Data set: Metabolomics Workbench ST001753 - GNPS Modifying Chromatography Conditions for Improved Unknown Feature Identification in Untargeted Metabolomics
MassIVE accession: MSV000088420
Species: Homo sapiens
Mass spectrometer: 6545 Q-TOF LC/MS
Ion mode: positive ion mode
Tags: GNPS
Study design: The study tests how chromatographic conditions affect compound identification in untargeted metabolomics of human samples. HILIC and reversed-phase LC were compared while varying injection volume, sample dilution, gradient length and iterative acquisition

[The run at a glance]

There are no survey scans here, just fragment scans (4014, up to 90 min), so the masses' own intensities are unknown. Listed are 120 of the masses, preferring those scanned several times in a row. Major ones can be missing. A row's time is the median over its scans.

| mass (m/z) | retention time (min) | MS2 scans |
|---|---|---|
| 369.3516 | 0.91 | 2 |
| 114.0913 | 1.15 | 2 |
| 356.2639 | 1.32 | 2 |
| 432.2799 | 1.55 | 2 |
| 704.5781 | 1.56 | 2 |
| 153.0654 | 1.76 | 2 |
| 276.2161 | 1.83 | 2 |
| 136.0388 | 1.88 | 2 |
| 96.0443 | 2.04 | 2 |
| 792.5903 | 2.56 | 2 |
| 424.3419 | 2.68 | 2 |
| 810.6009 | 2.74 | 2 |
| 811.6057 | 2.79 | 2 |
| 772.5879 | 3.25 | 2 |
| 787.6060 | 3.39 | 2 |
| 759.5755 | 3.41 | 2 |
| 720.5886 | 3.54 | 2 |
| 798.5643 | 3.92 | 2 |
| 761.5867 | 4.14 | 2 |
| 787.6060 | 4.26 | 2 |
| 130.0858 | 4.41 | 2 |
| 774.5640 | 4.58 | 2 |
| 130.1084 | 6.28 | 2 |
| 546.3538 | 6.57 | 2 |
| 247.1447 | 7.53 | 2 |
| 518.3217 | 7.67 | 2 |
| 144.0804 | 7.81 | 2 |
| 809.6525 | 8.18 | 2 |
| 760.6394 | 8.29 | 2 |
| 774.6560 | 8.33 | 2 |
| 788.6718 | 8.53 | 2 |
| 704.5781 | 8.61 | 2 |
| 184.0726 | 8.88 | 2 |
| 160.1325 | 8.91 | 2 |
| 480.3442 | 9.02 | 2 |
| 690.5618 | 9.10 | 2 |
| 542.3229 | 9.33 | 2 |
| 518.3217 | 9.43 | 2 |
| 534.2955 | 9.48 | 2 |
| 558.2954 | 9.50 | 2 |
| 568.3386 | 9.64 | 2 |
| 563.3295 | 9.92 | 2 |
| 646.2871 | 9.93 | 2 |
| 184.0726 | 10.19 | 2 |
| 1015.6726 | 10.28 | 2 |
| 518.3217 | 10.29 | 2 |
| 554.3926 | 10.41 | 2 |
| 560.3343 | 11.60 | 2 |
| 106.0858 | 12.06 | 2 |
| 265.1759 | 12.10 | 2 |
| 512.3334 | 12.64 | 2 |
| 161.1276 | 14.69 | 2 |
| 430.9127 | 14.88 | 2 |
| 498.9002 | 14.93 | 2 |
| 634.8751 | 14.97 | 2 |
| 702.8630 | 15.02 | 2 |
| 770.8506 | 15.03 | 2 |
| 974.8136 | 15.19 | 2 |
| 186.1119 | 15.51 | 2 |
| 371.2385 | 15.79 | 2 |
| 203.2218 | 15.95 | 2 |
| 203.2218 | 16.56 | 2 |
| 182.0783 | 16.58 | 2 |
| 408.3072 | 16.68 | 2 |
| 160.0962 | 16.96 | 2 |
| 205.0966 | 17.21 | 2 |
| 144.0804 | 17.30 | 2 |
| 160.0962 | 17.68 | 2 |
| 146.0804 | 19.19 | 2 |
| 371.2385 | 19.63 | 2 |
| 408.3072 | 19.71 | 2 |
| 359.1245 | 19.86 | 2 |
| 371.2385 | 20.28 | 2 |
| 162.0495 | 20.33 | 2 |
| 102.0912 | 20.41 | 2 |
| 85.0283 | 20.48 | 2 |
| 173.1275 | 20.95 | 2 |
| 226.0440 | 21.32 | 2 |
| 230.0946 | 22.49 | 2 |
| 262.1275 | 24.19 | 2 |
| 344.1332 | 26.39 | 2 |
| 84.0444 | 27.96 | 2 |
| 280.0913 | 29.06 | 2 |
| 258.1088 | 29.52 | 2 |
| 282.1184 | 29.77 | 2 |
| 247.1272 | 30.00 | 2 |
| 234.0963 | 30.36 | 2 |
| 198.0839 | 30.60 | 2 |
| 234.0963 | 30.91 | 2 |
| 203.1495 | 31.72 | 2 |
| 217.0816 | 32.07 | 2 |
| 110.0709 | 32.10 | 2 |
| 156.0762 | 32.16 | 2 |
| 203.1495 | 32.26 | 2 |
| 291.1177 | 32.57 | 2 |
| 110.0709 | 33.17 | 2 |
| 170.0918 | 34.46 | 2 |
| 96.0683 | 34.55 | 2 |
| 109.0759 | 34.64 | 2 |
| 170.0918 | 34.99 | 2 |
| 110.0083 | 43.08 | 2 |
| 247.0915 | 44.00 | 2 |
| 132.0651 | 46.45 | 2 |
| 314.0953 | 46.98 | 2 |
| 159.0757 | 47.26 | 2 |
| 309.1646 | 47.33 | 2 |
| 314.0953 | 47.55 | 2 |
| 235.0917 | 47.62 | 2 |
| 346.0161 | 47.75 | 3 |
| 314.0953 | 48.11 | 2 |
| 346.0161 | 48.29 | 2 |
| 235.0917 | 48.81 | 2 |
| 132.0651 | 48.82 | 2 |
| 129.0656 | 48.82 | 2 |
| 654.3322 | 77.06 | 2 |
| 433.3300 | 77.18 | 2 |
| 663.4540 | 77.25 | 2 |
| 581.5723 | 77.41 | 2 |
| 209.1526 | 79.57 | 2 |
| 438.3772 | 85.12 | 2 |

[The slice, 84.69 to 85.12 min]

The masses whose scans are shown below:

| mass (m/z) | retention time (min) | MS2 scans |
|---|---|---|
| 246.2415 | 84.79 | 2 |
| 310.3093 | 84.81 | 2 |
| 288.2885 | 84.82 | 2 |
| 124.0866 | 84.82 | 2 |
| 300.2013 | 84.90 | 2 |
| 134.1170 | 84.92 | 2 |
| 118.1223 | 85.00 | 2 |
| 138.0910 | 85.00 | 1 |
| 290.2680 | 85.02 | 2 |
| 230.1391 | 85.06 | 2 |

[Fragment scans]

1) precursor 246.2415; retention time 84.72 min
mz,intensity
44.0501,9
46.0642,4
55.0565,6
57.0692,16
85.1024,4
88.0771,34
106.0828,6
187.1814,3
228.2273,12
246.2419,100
Ion formula C14H32NO2+; adduct and structure open.

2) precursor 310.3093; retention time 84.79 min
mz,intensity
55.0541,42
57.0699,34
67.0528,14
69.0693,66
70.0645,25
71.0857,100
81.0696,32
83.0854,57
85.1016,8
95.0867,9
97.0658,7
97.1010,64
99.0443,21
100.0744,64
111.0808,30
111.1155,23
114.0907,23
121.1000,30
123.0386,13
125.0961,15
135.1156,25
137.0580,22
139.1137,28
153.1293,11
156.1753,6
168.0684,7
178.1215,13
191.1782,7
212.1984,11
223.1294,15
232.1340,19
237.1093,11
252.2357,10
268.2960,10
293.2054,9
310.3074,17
Tentatively the lipid FA 20:1 amide (C20H39NO, [M+H]+).
Annotated peaks: 55.0541 C4H7+; 57.0699 C4H9+; 69.0693 C5H9+; 70.0645 C4H8N+; 71.0857 C5H11+; 81.0696 C6H9+; 83.0854 C6H11+; 85.1016 C6H13+; 97.1010 C7H13+; 111.0808 C7H11O+; 114.0907 C6H12NO+; 121.1000 C9H13+; 125.0961 C8H13O+; 156.1753 C10H22N+; 310.3074 precursor

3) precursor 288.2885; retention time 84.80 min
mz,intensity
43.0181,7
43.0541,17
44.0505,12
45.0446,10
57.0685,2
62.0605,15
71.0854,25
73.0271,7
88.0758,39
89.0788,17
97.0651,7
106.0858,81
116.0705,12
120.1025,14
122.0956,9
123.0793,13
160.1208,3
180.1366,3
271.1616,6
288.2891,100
Ion formula C17H38NO2+; adduct and structure open.
Annotated peaks: 43.0181 C2H3O+; 43.0541 C3H7+; 62.0605 C2H8NO+; 71.0854 C5H11+; 88.0758 C4H10NO+; 97.0651 C6H9O+; 106.0858 C4H12NO2+; 120.1025 C5H14NO2+; 288.2891 precursor

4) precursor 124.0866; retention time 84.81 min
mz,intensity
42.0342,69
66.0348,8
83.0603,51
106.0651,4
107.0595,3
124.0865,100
Ion formula C6H10N3+; adduct and structure open.
Annotated peaks: 42.0342 C2H4N+ (loss of C4H6N2); 83.0603 C4H7N2+ (loss of C2H3N); 107.0595 C6H7N2+ (loss of NH3); 124.0865 precursor

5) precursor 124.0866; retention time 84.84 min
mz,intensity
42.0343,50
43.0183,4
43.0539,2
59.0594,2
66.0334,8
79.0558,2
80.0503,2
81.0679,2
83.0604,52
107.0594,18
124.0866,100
Ion formula C6H10N3+; adduct and structure open.
Annotated peaks: 42.0343 C2H4N+ (loss of C4H6N2); 43.0539 C3H7+ (loss of C3H3N3); 66.0334 C4H4N+ (loss of C2H6N2); 80.0503 C5H6N+ (loss of CH4N2); 83.0604 C4H7N2+ (loss of C2H3N); 107.0594 C6H7N2+ (loss of NH3); 124.0866 precursor

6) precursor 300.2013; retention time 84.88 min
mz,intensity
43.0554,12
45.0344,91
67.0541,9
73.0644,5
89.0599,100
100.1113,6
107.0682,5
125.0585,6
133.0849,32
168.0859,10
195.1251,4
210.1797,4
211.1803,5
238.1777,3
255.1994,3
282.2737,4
Likely Hexaethylene glycol, OCCOCCOCCOCCOCCOCCO (C12H26O7, [M+NH4]+).
Annotated peaks: 45.0344 C2H5O+; 67.0541 C5H7+; 73.0644 C4H9O+; 89.0599 C4H9O2+ (piece *CCOCCO); 125.0585 C7H9O2+; 133.0849 C6H13O3+ (piece *CCOCCOCCO); 168.0859 C5H14NO5+
Candidates for C12H26O7 [M+NH4]+, with the chance of each: Hexaethylene glycol, OCCOCCOCCOCCOCCOCCO, p=0.88; something else, p=0.12

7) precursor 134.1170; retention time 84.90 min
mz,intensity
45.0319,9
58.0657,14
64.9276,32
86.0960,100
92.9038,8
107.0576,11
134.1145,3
Ion C6H16NO2+, likely [M+H]+ of C6H15NO2; structure open.
Annotated peaks: 58.0657 C3H8N+ (loss of C3H8O2); 86.0960 C5H12N+ (loss of CH4O2)

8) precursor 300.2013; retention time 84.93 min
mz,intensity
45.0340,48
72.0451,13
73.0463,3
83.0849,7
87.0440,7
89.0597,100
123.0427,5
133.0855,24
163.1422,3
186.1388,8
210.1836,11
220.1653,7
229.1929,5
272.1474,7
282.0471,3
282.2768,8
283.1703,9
Likely Hexaethylene glycol, OCCOCCOCCOCCOCCOCCO (C12H26O7, [M+NH4]+).
Annotated peaks: 45.0340 C2H5O+; 83.0849 C6H11+; 87.0440 C4H7O2+; 89.0597 C4H9O2+ (piece *CCOCCO); 133.0855 C6H13O3+ (piece *CCOCCOCCO)
Candidates for C12H26O7 [M+NH4]+, with the chance of each: Hexaethylene glycol, OCCOCCOCCOCCOCCOCCO, p=0.87; something else, p=0.13

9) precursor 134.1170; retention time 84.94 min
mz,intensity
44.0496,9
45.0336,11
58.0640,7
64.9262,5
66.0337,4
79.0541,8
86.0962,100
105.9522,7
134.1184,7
Ion C6H16NO2+, likely [M+H]+ of C6H15NO2; structure open.
Annotated peaks: 44.0496 C2H6N+ (loss of C4H10O2); 45.0336 C2H5O+ (loss of C4H11NO); 58.0640 C3H8N+ (loss of C3H8O2); 86.0962 C5H12N+ (loss of CH4O2); 134.1184 precursor

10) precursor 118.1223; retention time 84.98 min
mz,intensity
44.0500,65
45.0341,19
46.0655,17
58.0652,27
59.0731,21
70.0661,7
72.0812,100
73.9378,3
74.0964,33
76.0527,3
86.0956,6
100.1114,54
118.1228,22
C6H15NO, seen as [M+H]+. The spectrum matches N,N-Diethylethanolamine, CCN(CC)CCO (MSI level 2). Stereochemistry is not determined. Class: Organonitrogen compounds.
Annotated peaks: 44.0500 C2H6N+ (loss of C4H10O); 45.0341 C2H5O+ (loss of C4H11N); 46.0655 C2H8N+ (loss of C4H8O); 58.0652 C3H8N+ (loss of C3H8O); 72.0812 C4H10N+ (loss of C2H6O); 74.0964 C4H12N+ (loss of C2H4O); 100.1114 C6H14N+ (loss of H2O); 118.1228 precursor

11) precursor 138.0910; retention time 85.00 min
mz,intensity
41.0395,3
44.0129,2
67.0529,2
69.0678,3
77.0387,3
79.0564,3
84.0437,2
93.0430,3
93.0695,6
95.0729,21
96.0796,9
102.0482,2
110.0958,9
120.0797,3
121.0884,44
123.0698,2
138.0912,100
Ion C8H12NO+, likely [M+H]+ of C8H11NO; structure open.
Annotated peaks: 41.0395 C3H5+ (loss of C5H7NO); 77.0387 C6H5+ (loss of C2H7NO); 84.0437 C4H6NO+ (loss of C4H6); 93.0695 C7H9+ (loss of CH3NO); 96.0796 C6H10N+ (loss of C2H2O); 110.0958 C7H12N+ (loss of CO); 120.0797 C8H10N+ (loss of H2O); 121.0884 C8H11N+•; 138.0912 precursor
Candidates, with the chance of each: 2,4,6-Trimethylpyridine 1-oxide, Cc1cc(C)[n+]([O-])c(C)c1 as [M+H]+, p=0.25; 1-hydroxy-2,4,5-trimethylpyridin-1-ium, Cc1cc(C)[n+](O)cc1C as [M]+, p=0.13; 1-hydroxy-2,3,6-trimethylpyridin-1-ium, Cc1ccc(C)[n+](O)c1C as [M]+, p=0.09; 1-hydroxy-2,3,4-trimethylpyridin-1-ium, Cc1cc[n+](O)c(C)c1C as [M]+, p=0.07; 2,3,5-trimethyl-1-oxidopyridin-1-ium, Cc1cc(C)c(C)[n+]([O-])c1 as [M+H]+, p=0.04; something else, p=0.42

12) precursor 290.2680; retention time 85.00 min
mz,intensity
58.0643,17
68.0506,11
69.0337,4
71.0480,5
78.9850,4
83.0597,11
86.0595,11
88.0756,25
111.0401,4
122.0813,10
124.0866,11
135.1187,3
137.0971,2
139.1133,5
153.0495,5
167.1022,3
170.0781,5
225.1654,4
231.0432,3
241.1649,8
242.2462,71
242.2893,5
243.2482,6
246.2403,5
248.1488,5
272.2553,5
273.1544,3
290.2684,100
Ion formula probably C16H36NO3+.
Annotated peaks: 58.0643 C3H8N+; 69.0337 C4H5O+; 71.0480 C4H7O+; 86.0595 C4H8NO+; 88.0756 C4H10NO+; 122.0813 C4H12NO3+; 242.2462 C15H32NO+ (loss of CH4O2); 290.2684 precursor
Candidates, with the chance of each: 16-hydroxypalmitic acid, O=C(O)CCCCCCCCCCCCCCCO as [M+NH4]+, p=0.07; N,N-bis(2-hydroxyethyl)dodecan-1-amine oxide, CCCCCCCCCCCC[N+]([O-])(CCO)CCO as [M+H]+, p=0.04; something else, p=0.89

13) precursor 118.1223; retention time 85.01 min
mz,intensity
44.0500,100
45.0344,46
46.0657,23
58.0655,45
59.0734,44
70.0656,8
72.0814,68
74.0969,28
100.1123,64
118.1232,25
N,N-Diethylethanolamine, C6H15NO, [M+H]+, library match (level 2). SMILES CCN(CC)CCO. (Organic nitrogen compounds > Organonitrogen compounds).
Annotated peaks: 44.0500 C2H6N+ (loss of C4H10O); 45.0344 C2H5O+ (loss of C4H11N); 46.0657 C2H8N+ (loss of C4H8O); 58.0655 C3H8N+ (loss of C3H8O); 70.0656 C4H8N+; 72.0814 C4H10N+ (loss of C2H6O); 74.0969 C4H12N+ (loss of C2H4O); 100.1123 C6H14N+ (loss of H2O); 118.1232 precursor

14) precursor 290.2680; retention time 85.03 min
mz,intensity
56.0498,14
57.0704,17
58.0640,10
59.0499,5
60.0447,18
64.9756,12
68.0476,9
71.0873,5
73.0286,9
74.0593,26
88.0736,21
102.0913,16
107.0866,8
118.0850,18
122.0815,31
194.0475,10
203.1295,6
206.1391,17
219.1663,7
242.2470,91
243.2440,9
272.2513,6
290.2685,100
Ion C16H36NO3+, likely [M+H]+ of C16H35NO3; structure open. Class: Organonitrogen compounds.
Annotated peaks: 56.0498 C3H6N+; 57.0704 C4H9+; 59.0499 C3H7O+; 60.0447 C2H6NO+; 73.0286 C3H5O2+; 74.0593 C3H8NO+; 102.0913 C5H12NO+; 118.0850 C5H12NO2+; 122.0815 C4H12NO3+; 242.2470 C15H32NO+ (loss of CH4O2); 290.2685 precursor
Candidates for C16H35NO3 [M+H]+, with the chance of each: N,N-bis(2-hydroxyethyl)dodecan-1-amine oxide, CCCCCCCCCCCC[N+]([O-])(CCO)CCO, p=0.49; something else, p=0.51

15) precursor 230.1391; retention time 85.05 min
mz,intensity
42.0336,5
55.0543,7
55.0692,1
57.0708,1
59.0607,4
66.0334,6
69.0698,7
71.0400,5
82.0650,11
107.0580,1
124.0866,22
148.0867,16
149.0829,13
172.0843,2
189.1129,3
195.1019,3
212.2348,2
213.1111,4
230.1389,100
Ion formula C12H16N5+; adduct and structure open. Class: Diazines.
Annotated peaks: 42.0336 C2H4N+; 55.0543 C4H7+; 59.0607 C2H7N2+; 66.0334 C4H4N+; 69.0698 C5H9+; 82.0650 C5H8N+; 124.0866 C6H10N3+; 148.0867 C8H10N3+ (loss of C4H6N2); 189.1129 C10H13N4+ (loss of C2H3N); 230.1389 precursor

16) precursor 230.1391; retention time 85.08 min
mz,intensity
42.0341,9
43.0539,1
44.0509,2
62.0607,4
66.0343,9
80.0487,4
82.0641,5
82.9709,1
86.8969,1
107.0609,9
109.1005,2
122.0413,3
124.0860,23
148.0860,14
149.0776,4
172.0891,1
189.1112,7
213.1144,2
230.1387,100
Ion formula C12H16N5+; adduct and structure open. Class: Diazines.
Annotated peaks: 42.0341 C2H4N+; 66.0343 C4H4N+; 80.0487 C5H6N+; 82.0641 C5H8N+; 107.0609 C6H7N2+; 109.1005 C8H13+; 124.0860 C6H10N3+; 148.0860 C8H10N3+ (loss of C4H6N2); 213.1144 C12H13N4+ (loss of NH3); 230.1387 precursor

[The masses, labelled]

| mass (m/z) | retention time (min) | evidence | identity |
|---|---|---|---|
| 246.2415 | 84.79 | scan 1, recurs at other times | probably C14H32NO2+ (perhaps background, or a peak's tail) |
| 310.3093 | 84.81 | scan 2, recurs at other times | tentatively FA 20:1 amide, C20H39NO [M+H]+ (perhaps background, or a peak's tail) |
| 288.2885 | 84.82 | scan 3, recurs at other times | C17H38NO2+ (perhaps background, or a peak's tail) |
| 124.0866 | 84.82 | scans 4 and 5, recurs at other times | C6H10N3+ (perhaps background, or a peak's tail) |
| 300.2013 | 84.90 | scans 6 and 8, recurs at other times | likely Hexaethylene glycol, C12H26O7 [M+NH4]+, usually a lab contaminant (perhaps background, or a peak's tail) |
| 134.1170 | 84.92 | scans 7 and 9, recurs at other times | probably C6H15NO2 [M+H]+ (perhaps background, or a peak's tail) |
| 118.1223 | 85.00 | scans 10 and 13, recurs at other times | putatively N,N-Diethylethanolamine, C6H15NO [M+H]+, usually a lab contaminant (perhaps background, or a peak's tail) |
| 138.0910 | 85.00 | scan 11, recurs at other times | probably C8H11NO [M+H]+ (perhaps background, or a peak's tail) |
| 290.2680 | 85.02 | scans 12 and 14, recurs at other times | probably C16H35NO3 [M+H]+ (perhaps background, or a peak's tail) |
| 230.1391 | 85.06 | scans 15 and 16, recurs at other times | C12H16N5+ (perhaps background, or a peak's tail) |